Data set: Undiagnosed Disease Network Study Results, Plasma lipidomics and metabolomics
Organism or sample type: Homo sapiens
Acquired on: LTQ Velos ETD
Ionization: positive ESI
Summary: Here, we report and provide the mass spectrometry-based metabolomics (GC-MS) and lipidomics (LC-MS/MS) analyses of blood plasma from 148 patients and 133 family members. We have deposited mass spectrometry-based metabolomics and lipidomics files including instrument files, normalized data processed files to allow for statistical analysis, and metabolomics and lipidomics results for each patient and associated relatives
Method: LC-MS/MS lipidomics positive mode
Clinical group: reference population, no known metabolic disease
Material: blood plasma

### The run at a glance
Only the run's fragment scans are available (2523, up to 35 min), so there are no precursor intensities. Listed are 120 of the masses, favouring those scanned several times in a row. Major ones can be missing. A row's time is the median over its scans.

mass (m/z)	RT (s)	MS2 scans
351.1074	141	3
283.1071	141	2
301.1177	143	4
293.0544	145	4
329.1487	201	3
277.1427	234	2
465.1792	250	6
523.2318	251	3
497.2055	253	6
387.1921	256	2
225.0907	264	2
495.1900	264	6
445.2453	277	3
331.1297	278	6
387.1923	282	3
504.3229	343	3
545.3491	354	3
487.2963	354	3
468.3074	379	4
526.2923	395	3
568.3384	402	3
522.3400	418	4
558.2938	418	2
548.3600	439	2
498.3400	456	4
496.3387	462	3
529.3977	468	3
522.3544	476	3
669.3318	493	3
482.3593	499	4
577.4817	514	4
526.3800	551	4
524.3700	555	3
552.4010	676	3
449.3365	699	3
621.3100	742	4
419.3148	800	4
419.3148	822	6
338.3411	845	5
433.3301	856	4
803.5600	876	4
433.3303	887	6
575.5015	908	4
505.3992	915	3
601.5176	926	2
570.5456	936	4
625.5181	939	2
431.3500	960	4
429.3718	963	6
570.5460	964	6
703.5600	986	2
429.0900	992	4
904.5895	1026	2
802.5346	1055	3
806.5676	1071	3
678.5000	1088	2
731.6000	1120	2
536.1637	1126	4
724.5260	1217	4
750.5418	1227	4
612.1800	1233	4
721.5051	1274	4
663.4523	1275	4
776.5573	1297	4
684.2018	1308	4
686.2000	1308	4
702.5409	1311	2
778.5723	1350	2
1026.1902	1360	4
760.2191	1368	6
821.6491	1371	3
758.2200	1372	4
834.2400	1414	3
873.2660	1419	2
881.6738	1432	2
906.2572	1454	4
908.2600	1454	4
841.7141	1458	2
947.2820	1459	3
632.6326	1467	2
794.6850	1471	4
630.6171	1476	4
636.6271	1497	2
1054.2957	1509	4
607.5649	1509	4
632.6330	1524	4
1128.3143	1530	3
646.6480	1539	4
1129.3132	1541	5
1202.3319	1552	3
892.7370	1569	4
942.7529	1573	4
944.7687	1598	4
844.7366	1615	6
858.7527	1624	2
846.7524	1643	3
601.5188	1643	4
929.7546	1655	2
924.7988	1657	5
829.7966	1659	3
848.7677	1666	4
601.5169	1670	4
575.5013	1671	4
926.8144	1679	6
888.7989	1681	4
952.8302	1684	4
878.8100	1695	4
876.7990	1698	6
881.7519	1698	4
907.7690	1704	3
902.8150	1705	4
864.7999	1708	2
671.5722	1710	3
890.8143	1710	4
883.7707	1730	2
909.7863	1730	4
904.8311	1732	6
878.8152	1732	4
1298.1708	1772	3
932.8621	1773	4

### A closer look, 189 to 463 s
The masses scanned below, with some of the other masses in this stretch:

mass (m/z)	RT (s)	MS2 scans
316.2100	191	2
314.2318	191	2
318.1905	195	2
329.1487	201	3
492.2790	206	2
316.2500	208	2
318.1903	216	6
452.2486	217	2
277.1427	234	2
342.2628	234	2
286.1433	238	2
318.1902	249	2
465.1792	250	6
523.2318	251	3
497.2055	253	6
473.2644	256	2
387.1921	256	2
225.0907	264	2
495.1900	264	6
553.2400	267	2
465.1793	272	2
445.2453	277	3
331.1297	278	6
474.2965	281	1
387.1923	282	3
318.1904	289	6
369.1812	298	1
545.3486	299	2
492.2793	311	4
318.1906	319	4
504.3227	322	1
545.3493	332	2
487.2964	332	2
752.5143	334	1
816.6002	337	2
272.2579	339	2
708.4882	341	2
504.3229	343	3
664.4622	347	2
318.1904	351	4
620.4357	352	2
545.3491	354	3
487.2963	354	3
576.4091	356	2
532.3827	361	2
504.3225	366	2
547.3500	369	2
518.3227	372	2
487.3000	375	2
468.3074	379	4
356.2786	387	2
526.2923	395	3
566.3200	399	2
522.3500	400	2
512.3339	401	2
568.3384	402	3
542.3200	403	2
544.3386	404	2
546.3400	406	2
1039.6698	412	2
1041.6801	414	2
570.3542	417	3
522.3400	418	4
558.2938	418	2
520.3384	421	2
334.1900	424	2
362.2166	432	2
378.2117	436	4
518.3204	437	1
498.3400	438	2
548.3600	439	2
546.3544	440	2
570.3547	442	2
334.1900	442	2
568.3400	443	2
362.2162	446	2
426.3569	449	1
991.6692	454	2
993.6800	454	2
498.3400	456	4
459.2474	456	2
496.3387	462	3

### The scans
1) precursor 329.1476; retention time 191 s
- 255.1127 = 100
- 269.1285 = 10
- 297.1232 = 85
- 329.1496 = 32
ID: Likely formula C18H20N2O4 ([M+H]+, ion C18H21N2O4+).
Annotated peaks:
- 255.1127 = C15H15N2O2+ loss of C3H6O2
- 269.1285 = C16H17N2O2+ loss of C2H4O2
- 297.1232 = C17H17N2O3+ loss of CH4O
- 329.1496 = C18H21N2O4+ (precursor)
Chance of each structure for C18H20N2O4 [M+H]+:
- C=CC1=C(C)C(=O)NC1=Cc1[nH]c(C=O)c(CCC(=O)OC)c1C 7%
- CCC1=C2CCc3c([nH]c(C=O)c3CCC(=O)OC)C=C2NC1=O 7%
- C=CC1=C(C)C(=Cc2[nH]c(C=O)c(CCC(=O)OC)c2C)NC1=O 7%
- none of these 79%

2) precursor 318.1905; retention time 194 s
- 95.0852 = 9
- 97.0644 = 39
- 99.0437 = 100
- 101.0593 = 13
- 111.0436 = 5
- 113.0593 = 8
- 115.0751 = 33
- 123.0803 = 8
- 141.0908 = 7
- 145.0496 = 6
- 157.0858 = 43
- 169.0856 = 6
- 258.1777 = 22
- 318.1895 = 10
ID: Ion formula C15H28NO6+; adduct and structure open.
Annotated peaks:
- 95.0852 = C7H11+
- 97.0644 = C6H9O+
- 99.0437 = C5H7O2+
- 101.0593 = C5H9O2+
- 111.0436 = C6H7O2+
- 113.0593 = C6H9O2+
- 115.0751 = C6H11O2+
- 123.0803 = C8H11O+
- 141.0908 = C8H13O2+
- 145.0496 = C6H9O4+
- 157.0858 = C8H13O3+
- 169.0856 = C9H13O3+
- 318.1895 = C15H28NO6+ (precursor)

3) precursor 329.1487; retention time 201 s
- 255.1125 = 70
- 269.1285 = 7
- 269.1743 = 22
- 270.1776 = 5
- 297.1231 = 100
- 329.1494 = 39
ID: Likely formula C18H20N2O4 ([M+H]+, ion C18H21N2O4+).
Annotated peaks:
- 255.1125 = C15H15N2O2+ loss of C3H6O2
- 269.1285 = C16H17N2O2+ loss of C2H4O2
- 297.1231 = C17H17N2O3+ loss of CH4O
- 329.1494 = C18H21N2O4+ (precursor)
Chance of each structure for C18H20N2O4 [M+H]+:
- C=CC1=C(C)C(=O)NC1=Cc1[nH]c(C=O)c(CCC(=O)OC)c1C 7%
- CCC1=C2CCc3c([nH]c(C=O)c3CCC(=O)OC)C=C2NC1=O 7%
- C=CC1=C(C)C(=Cc2[nH]c(C=O)c(CCC(=O)OC)c2C)NC1=O 7%
- none of these 79%

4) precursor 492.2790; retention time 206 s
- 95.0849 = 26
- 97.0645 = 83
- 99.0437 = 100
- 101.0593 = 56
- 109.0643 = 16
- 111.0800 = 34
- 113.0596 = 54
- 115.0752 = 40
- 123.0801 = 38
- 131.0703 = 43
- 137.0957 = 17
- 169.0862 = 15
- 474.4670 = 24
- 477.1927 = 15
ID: Ion formula C23H42NO10+; adduct and structure open.
Annotated peaks:
- 95.0849 = C7H11+
- 97.0645 = C6H9O+
- 99.0437 = C5H7O2+
- 101.0593 = C5H9O2+
- 109.0643 = C7H9O+
- 111.0800 = C7H11O+
- 113.0596 = C6H9O2+
- 115.0752 = C6H11O2+
- 123.0801 = C8H11O+
- 131.0703 = C6H11O3+
- 137.0957 = C9H13O+
- 169.0862 = C9H13O3+

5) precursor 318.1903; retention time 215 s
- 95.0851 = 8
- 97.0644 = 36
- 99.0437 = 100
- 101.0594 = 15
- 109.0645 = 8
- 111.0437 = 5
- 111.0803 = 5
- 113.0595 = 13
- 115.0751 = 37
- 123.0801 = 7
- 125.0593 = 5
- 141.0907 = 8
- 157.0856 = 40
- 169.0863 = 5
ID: Likely formula C15H24O6 ([M+NH4]+, ion C15H28NO6+).
Annotated peaks:
- 95.0851 = C7H11+
- 97.0644 = C6H9O+
- 99.0437 = C5H7O2+
- 101.0594 = C5H9O2+
- 109.0645 = C7H9O+
- 111.0437 = C6H7O2+
- 111.0803 = C7H11O+
- 113.0595 = C6H9O2+
- 115.0751 = C6H11O2+
- 123.0801 = C8H11O+
- 125.0593 = C7H9O2+
- 141.0907 = C8H13O2+
- 157.0856 = C8H13O3+
- 169.0863 = C9H13O3+

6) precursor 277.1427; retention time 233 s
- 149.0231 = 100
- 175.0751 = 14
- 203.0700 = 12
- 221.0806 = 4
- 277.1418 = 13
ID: Likely formula C16H20O4 ([M+H]+, ion C16H21O4+).
Annotated peaks:
- 149.0231 = C8H5O3+
- 175.0751 = C11H11O2+
- 203.0700 = C12H11O3+ loss of C4H10O
- 221.0806 = C12H13O4+ loss of C4H8
- 277.1418 = C16H21O4+ (precursor)

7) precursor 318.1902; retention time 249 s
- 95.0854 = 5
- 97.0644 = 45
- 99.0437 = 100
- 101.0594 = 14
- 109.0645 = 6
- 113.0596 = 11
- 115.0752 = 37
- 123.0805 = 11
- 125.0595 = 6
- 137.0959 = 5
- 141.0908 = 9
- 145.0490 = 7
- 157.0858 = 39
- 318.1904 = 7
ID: Likely formula C15H24O6 ([M+NH4]+, ion C15H28NO6+).
Annotated peaks:
- 95.0854 = C7H11+
- 97.0644 = C6H9O+
- 99.0437 = C5H7O2+
- 101.0594 = C5H9O2+
- 109.0645 = C7H9O+
- 113.0596 = C6H9O2+
- 115.0752 = C6H11O2+
- 123.0805 = C8H11O+
- 125.0595 = C7H9O2+
- 137.0959 = C9H13O+
- 141.0908 = C8H13O2+
- 145.0490 = C6H9O4+
- 157.0858 = C8H13O3+
- 318.1904 = C15H28NO6+ (precursor)

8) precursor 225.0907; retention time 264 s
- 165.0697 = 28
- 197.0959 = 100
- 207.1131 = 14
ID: Ion formula C15H13O2+; adduct and structure open.
Annotated peaks:
- 165.0697 = C13H9+ loss of C2H4O2
- 197.0959 = C14H13O+ loss of CO

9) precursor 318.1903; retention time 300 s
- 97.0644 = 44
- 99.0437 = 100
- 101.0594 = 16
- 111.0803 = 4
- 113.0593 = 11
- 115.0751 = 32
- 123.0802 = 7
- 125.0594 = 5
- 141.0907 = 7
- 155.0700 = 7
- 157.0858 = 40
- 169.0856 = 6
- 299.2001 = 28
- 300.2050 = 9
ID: Likely formula C15H24O6 ([M+NH4]+, ion C15H28NO6+).
Annotated peaks:
- 97.0644 = C6H9O+
- 99.0437 = C5H7O2+
- 101.0594 = C5H9O2+
- 111.0803 = C7H11O+
- 113.0593 = C6H9O2+
- 115.0751 = C6H11O2+
- 123.0802 = C8H11O+
- 125.0594 = C7H9O2+
- 141.0907 = C8H13O2+
- 155.0700 = C8H11O3+
- 157.0858 = C8H13O3+
- 169.0856 = C9H13O3+

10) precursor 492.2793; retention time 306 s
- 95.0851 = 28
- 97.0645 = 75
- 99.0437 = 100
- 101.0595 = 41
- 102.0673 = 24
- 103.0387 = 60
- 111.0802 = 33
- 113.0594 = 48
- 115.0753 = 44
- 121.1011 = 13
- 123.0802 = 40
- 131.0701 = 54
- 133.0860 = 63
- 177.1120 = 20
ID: Ion formula C23H42NO10+; adduct and structure open.
Annotated peaks:
- 95.0851 = C7H11+
- 97.0645 = C6H9O+
- 99.0437 = C5H7O2+
- 101.0595 = C5H9O2+
- 103.0387 = C4H7O3+
- 111.0802 = C7H11O+
- 113.0594 = C6H9O2+
- 115.0753 = C6H11O2+
- 121.1011 = C9H13+
- 123.0802 = C8H11O+
- 131.0701 = C6H11O3+
- 133.0860 = C6H13O3+
- 177.1120 = C8H17O4+

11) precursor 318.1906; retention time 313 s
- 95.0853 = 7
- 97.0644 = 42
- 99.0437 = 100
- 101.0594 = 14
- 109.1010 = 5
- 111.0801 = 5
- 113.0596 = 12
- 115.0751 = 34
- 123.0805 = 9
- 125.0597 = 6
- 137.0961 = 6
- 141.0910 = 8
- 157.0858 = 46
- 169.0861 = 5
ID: Likely formula C15H24O6 ([M+NH4]+, ion C15H28NO6+).
Annotated peaks:
- 95.0853 = C7H11+
- 97.0644 = C6H9O+
- 99.0437 = C5H7O2+
- 101.0594 = C5H9O2+
- 109.1010 = C8H13+
- 111.0801 = C7H11O+
- 113.0596 = C6H9O2+
- 115.0751 = C6H11O2+
- 123.0805 = C8H11O+
- 125.0597 = C7H9O2+
- 137.0961 = C9H13O+
- 141.0910 = C8H13O2+
- 157.0858 = C8H13O3+
- 169.0861 = C9H13O3+

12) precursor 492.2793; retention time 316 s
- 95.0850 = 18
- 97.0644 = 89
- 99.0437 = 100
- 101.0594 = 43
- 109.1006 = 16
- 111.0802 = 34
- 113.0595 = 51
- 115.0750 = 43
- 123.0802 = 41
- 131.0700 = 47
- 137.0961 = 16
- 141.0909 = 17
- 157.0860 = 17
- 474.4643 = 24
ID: Ion formula C23H42NO10+; adduct and structure open.
Annotated peaks:
- 95.0850 = C7H11+
- 97.0644 = C6H9O+
- 99.0437 = C5H7O2+
- 101.0594 = C5H9O2+
- 109.1006 = C8H13+
- 111.0802 = C7H11O+
- 113.0595 = C6H9O2+
- 115.0750 = C6H11O2+
- 123.0802 = C8H11O+
- 131.0700 = C6H11O3+
- 137.0961 = C9H13O+
- 141.0909 = C8H13O2+
- 157.0860 = C8H13O3+

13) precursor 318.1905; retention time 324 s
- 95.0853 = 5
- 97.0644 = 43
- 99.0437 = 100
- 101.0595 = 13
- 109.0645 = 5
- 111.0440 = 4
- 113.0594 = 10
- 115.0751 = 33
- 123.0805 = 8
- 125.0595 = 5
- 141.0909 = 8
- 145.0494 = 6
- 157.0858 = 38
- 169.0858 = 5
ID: Ion formula C15H28NO6+; adduct and structure open.
Annotated peaks:
- 95.0853 = C7H11+
- 97.0644 = C6H9O+
- 99.0437 = C5H7O2+
- 101.0595 = C5H9O2+
- 109.0645 = C7H9O+
- 111.0440 = C6H7O2+
- 113.0594 = C6H9O2+
- 115.0751 = C6H11O2+
- 123.0805 = C8H11O+
- 125.0595 = C7H9O2+
- 141.0909 = C8H13O2+
- 145.0494 = C6H9O4+
- 157.0858 = C8H13O3+
- 169.0858 = C9H13O3+

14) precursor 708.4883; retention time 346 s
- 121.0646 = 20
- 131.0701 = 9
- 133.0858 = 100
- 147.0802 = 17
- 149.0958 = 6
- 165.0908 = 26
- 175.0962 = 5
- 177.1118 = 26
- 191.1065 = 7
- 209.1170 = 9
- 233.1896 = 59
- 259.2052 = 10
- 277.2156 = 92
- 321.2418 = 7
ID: Likely formula C36H66O12 ([M+NH4]+, ion C36H70NO12+).
Annotated peaks:
- 121.0646 = C8H9O+
- 131.0701 = C6H11O3+
- 133.0858 = C6H13O3+
- 147.0802 = C10H11O+
- 149.0958 = C10H13O+
- 165.0908 = C10H13O2+
- 175.0962 = C8H15O4+
- 177.1118 = C8H17O4+
- 191.1065 = C12H15O2+
- 209.1170 = C12H17O3+
- 233.1896 = C16H25O+
- 259.2052 = C18H27O+
- 277.2156 = C18H29O2+
- 321.2418 = C20H33O3+
Chance of each structure for C36H66O12 [M+NH4]+:
- Octoxynol-11, CC(C)(C)CC(C)(C)c1ccc(OCCOCCOCCOCCOCCOCCOCCOCCOCCOCCOCCO)cc1 44%
- CCCCCCCCc1ccc(OCCOCCOCCOCCOCCOCCOCCOCCOCCOCCOCCO)cc1 20%
- none of these 36%

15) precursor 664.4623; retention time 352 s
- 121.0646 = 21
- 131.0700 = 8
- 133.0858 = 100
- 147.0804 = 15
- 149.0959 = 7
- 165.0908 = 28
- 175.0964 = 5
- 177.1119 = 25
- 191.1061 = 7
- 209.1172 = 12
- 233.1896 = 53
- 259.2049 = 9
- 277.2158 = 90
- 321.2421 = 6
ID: Likely formula C34H62O11 ([M+NH4]+, ion C34H66NO11+). Class: Benzene and substituted derivatives.
Annotated peaks:
- 121.0646 = C8H9O+
- 131.0700 = C6H11O3+
- 133.0858 = C6H13O3+
- 147.0804 = C10H11O+
- 149.0959 = C10H13O+
- 165.0908 = C10H13O2+
- 175.0964 = C8H15O4+
- 177.1119 = C8H17O4+
- 191.1061 = C12H15O2+
- 209.1172 = C12H17O3+
- 233.1896 = C16H25O+
- 259.2049 = C18H27O+
- 277.2158 = C18H29O2+
- 321.2421 = C20H33O3+
Chance of each structure for C34H62O11 [M+NH4]+:
- Oxtoxynol-10, CC(C)(C)CC(C)(C)c1ccc(OCCOCCOCCOCCOCCOCCOCCOCCOCCOCCO)cc1 47%
- CCCCCCCCc1ccc(OCCOCCOCCOCCOCCOCCOCCOCCOCCOCCO)cc1 9%
- CCCCCC(C)(C)c1ccc(OCCOCCOCCOCCOCCOCCOCCOCCOCCOCCO)cc1 3%
- none of these 41%

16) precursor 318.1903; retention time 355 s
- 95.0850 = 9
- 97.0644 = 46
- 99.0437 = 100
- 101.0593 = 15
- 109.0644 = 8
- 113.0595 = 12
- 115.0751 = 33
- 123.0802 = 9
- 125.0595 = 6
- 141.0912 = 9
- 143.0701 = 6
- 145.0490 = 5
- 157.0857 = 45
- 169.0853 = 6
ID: Ion formula C15H28NO6+; adduct and structure open.
Annotated peaks:
- 95.0850 = C7H11+
- 97.0644 = C6H9O+
- 99.0437 = C5H7O2+
- 101.0593 = C5H9O2+
- 109.0644 = C7H9O+
- 113.0595 = C6H9O2+
- 115.0751 = C6H11O2+
- 123.0802 = C8H11O+
- 125.0595 = C7H9O2+
- 141.0912 = C8H13O2+
- 143.0701 = C7H11O3+
- 145.0490 = C6H9O4+
- 157.0857 = C8H13O3+
- 169.0853 = C9H13O3+

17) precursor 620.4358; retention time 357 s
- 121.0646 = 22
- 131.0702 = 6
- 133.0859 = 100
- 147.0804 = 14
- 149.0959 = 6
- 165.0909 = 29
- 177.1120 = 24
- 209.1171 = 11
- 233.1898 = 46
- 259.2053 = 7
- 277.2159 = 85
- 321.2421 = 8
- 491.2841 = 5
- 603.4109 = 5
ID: Likely formula C32H58O10 ([M+NH4]+, ion C32H62NO10+). Class: Benzene and substituted derivatives.
Annotated peaks:
- 121.0646 = C8H9O+
- 131.0702 = C6H11O3+
- 133.0859 = C6H13O3+
- 147.0804 = C10H11O+
- 149.0959 = C10H13O+
- 165.0909 = C10H13O2+
- 177.1120 = C8H17O4+
- 209.1171 = C12H17O3+
- 233.1898 = C16H25O+
- 259.2053 = C18H27O+
- 277.2159 = C18H29O2+
- 321.2421 = C20H33O3+
- 491.2841 = C24H43O10+
- 603.4109 = C32H59O10+ loss of NH3
Chance of each structure for C32H58O10 [M+NH4]+:
- Igepal CA, CC(C)(C)CC(C)(C)c1ccc(OCCOCCOCCOCCOCCOCCOCCOCCOCCO)cc1 44%
- CCCCCCCCc1ccc(OCCOCCOCCOCCOCCOCCOCCOCCOCCO)cc1 14%
- none of these 42%

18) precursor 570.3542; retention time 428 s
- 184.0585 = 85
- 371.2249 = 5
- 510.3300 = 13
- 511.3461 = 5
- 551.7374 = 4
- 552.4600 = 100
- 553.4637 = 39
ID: Ion formula C30H53NO7P+; adduct and structure open. This scan alone may not settle the call. Much of the strong signal is not assigned to this ion.

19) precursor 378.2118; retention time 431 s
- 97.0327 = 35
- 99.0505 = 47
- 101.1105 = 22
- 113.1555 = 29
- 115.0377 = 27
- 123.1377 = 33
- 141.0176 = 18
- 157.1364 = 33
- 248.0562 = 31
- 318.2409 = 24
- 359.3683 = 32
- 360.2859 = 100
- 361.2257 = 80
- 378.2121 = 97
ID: Tentative composition C17H32NO8+. This scan alone may not settle the call. Much of the strong signal is not assigned to this ion.

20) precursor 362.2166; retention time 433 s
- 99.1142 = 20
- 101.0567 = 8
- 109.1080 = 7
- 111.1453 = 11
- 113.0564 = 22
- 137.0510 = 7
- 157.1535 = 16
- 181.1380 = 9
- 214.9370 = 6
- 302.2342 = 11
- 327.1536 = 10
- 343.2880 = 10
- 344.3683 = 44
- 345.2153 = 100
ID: Ion formula C17H32NO7+; adduct and structure open. This scan alone may not settle the call.

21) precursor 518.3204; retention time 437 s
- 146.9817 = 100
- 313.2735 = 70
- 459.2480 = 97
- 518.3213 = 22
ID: A weak lead: LPC 16:0, C24H50NO7P, [M+Na]+.
Annotated peaks:
- 146.9817 = C2H5NaO4P+
- 313.2735 = C19H37O3+
- 459.2480 = C21H41NaO7P+ loss of C3H9N
- 518.3213 = C24H50NNaO7P+ (precursor)

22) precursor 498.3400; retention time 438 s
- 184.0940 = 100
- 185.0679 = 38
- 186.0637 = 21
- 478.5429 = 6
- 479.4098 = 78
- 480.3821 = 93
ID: Tentative composition C27H48NO7+. This scan alone may not settle the call. Much of the strong signal is not assigned to this ion.

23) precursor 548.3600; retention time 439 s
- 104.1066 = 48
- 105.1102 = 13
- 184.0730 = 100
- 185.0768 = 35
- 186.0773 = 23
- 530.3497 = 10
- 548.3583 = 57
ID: A weak lead: LPC 20:3, C28H52NO7P, [M+H]+. What was isolated is the M+2 isotope of that ion.

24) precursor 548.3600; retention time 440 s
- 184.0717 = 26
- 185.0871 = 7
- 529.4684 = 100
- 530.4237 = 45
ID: Tentative composition C28H53NO7P+. What was isolated is the M+2 isotope of that ion.

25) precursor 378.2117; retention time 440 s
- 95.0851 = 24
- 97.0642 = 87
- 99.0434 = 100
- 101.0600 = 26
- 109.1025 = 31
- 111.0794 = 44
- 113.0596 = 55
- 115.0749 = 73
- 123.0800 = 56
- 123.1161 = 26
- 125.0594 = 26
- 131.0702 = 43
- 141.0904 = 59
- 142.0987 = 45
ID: Tentative composition C17H32NO8+. The call may need more than this one scan.
Annotated peaks:
- 95.0851 = C7H11+
- 97.0642 = C6H9O+
- 99.0434 = C5H7O2+
- 101.0600 = C5H9O2+
- 111.0794 = C7H11O+
- 113.0596 = C6H9O2+
- 115.0749 = C6H11O2+
- 123.0800 = C8H11O+
- 123.1161 = C9H15+
- 125.0594 = C7H9O2+
- 131.0702 = C6H11O3+
- 141.0904 = C8H13O2+

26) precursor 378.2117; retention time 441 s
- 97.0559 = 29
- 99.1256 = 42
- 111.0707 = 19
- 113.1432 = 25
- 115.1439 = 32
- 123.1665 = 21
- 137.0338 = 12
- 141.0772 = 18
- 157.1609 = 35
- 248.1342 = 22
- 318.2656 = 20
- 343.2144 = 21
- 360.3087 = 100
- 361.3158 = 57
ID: Small ions: 141.0772 C5H9N4O+, 137.0338 C6H5N2O2+.

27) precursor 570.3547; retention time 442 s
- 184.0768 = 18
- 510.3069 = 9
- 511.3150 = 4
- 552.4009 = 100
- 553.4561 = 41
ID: Tentative composition C30H53NO7P+. This scan alone may not settle the call. Much of the strong signal is not assigned to this ion.

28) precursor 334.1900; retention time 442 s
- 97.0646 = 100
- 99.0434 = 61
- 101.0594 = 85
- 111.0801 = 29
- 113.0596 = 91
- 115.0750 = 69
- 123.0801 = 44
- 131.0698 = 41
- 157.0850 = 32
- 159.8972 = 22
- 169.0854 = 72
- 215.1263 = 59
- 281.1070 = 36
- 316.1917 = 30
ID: Small ions: 131.0698 C6H11O3+, 123.0801 C8H11O+, 115.0750 C6H11O2+, 113.0596 C6H9O2+, 111.0801 C7H11O+, 101.0594 C5H9O2+, 97.0646 C6H9O+.

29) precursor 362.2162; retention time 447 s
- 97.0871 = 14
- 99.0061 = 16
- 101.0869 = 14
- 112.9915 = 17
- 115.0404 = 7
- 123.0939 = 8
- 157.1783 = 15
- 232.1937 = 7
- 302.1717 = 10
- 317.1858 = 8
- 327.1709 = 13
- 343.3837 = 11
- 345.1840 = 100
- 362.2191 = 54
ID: Ion formula C17H32NO7+; adduct and structure open. This scan alone may not settle the call.

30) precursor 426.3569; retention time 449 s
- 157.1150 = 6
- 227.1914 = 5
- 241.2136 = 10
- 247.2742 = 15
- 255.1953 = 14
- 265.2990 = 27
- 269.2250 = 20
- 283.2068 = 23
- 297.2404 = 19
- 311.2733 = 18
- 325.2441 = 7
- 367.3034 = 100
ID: Tentative composition C25H48NO4+. This scan alone may not settle the call.

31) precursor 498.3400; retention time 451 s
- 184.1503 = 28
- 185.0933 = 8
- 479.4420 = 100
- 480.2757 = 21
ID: Tentative composition C27H48NO7+. This scan alone may not settle the call. Much of the strong signal is not assigned to this ion.

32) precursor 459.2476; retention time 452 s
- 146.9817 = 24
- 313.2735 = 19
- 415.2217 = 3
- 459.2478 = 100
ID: [M+Na]+ of C21H41O7P; a weak lead is C=COP(=O)(O)OCC(O)COC(=O)CCCCCCCCCCCCCCC or something close to it. Class: Glycerophospholipids.
Annotated peaks:
- 146.9817 = C2H5NaO4P+
- 313.2735 = C19H37O3+
- 415.2217 = C19H37NaO6P+ loss of C2H4O
- 459.2478 = C21H41NaO7P+ (precursor)
Chance of each structure for C21H41O7P [M+Na]+:
- C=COP(=O)(O)OCC(O)COC(=O)CCCCCCCCCCCCCCC 25%
- CCCCCCCCCCCCCCCC(=O)OCC(O)COP1(=O)OCCO1 (in silico) 10%
- none of these 65%

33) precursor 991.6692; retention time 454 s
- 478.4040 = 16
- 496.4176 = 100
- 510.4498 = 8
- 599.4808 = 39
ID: Ion formula C48H101N2O14P2+; adduct and structure open. This scan alone may not settle the call.
Annotated peaks:
- 478.4040 = C33H52NO+
- 510.4498 = C31H60NO4+
- 599.4808 = C35H68O5P+

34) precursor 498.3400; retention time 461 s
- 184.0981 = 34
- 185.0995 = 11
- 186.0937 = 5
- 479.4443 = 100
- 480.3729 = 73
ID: Tentative composition C27H48NO7+. This scan alone may not settle the call. Much of the strong signal is not assigned to this ion.

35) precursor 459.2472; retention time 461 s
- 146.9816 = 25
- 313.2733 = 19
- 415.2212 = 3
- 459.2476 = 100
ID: [M+Na]+ of C21H41O7P; a weak lead is C=COP(=O)(O)OCC(O)COC(=O)CCCCCCCCCCCCCCC or something close to it. Class: Glycerophospholipids.
Annotated peaks:
- 146.9816 = C2H5NaO4P+
- 313.2733 = C19H37O3+
- 415.2212 = C19H37NaO6P+ loss of C2H4O
- 459.2476 = C21H41NaO7P+ (precursor)
Chance of each structure for C21H41O7P [M+Na]+:
- C=COP(=O)(O)OCC(O)COC(=O)CCCCCCCCCCCCCCC 25%
- CCCCCCCCCCCCCCCC(=O)OCC(O)COP1(=O)OCCO1 (in silico) 10%
- none of these 65%

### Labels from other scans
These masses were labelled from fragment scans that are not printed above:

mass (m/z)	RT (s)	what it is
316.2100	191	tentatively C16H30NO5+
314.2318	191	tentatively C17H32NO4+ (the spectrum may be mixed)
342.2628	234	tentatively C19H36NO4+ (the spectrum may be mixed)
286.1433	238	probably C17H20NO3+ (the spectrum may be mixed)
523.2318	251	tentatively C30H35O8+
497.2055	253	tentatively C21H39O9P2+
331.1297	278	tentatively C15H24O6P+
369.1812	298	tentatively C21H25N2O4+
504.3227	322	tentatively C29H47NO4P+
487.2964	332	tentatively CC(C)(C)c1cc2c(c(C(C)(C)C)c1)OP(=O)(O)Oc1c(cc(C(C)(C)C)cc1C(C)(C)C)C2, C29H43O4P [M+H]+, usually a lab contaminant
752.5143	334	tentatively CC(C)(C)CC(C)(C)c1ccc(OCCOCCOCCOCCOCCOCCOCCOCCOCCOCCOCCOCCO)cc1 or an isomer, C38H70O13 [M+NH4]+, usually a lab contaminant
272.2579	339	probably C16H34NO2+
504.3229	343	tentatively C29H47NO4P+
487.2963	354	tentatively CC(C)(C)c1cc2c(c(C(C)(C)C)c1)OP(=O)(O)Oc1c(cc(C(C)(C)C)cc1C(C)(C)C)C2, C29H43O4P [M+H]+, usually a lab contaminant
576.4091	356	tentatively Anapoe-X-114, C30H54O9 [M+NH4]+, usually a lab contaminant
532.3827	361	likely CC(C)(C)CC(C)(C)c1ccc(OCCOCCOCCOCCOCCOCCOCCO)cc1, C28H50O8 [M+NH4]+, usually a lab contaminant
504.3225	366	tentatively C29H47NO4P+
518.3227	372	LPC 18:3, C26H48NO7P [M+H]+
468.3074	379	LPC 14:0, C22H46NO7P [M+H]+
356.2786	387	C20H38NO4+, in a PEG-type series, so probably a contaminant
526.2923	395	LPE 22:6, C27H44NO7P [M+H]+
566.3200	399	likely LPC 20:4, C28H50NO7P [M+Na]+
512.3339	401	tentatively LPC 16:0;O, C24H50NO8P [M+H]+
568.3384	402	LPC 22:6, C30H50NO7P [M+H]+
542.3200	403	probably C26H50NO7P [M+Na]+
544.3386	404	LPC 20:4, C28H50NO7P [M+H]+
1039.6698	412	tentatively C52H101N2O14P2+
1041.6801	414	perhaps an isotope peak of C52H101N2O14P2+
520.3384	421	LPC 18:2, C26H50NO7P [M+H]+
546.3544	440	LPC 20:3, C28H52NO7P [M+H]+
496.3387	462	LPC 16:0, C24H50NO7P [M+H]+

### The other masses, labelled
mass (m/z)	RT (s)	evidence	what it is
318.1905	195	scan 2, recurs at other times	C15H28NO6+ (perhaps background, or a peak's tail)
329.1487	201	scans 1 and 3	probably C18H20N2O4 [M+H]+
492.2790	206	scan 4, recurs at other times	C23H42NO10+ (perhaps background, or a peak's tail)
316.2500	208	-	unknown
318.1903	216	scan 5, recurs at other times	probably C15H24O6 [M+NH4]+ (perhaps background, or a peak's tail)
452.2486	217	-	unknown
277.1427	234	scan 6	probably C16H20O4 [M+H]+
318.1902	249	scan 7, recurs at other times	probably C15H24O6 [M+NH4]+ (perhaps background, or a peak's tail)
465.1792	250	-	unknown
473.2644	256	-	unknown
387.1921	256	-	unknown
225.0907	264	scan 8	C15H13O2+
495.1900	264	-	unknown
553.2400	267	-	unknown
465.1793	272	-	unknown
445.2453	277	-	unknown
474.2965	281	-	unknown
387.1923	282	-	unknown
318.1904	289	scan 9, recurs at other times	probably C15H24O6 [M+NH4]+ (perhaps background, or a peak's tail)
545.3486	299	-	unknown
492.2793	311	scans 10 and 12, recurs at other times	C23H42NO10+ (perhaps background, or a peak's tail)
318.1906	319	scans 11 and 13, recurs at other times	probably C15H24O6 [M+NH4]+ (perhaps background, or a peak's tail)
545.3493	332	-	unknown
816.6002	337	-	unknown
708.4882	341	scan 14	probably C36H66O12 [M+NH4]+, in a PEG-type series, so probably a contaminant
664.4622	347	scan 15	probably C34H62O11 [M+NH4]+, in a PEG-type series, so probably a contaminant
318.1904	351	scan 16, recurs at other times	C15H28NO6+ (perhaps background, or a peak's tail)
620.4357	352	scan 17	probably C32H58O10 [M+NH4]+, in a PEG-type series, so probably a contaminant
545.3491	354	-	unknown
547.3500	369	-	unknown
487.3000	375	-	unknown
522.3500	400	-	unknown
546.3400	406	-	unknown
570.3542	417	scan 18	probably C30H53NO7P+ (the spectrum may be mixed)
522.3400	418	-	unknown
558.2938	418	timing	probably [M+K]+ of the molecule that gives 520.3384 (LPC 18:2)
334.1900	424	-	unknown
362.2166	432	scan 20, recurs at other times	probably C17H32NO7+ (perhaps background, or a peak's tail)
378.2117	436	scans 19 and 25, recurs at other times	tentatively C17H32NO8+ (the spectrum may be mixed) (perhaps background, or a peak's tail)
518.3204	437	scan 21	tentatively LPC 16:0, C24H50NO7P [M+Na]+
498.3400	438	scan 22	tentatively C27H48NO7+ (the spectrum may be mixed)
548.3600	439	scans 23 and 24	perhaps an isotope peak of C28H53NO7P+
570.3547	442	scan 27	tentatively C30H53NO7P+ (the spectrum may be mixed)
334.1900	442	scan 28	unknown
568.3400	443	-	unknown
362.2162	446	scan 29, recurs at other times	probably C17H32NO7+ (perhaps background, or a peak's tail)
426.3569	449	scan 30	tentatively C25H48NO4+
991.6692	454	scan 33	probably C48H101N2O14P2+
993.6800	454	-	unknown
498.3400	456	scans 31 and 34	tentatively C27H48NO7+ (the spectrum may be mixed)
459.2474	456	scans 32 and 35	tentatively C=COP(=O)(O)OCC(O)COC(=O)CCCCCCCCCCCCCCC or an isomer, C21H41O7P [M+Na]+

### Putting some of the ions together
- At 421 s, 2 masses probably come from one molecule, LPC 18:2 (C26H50NO7P): 520.3384 [M+H]+ and 558.2938 [M+K]+.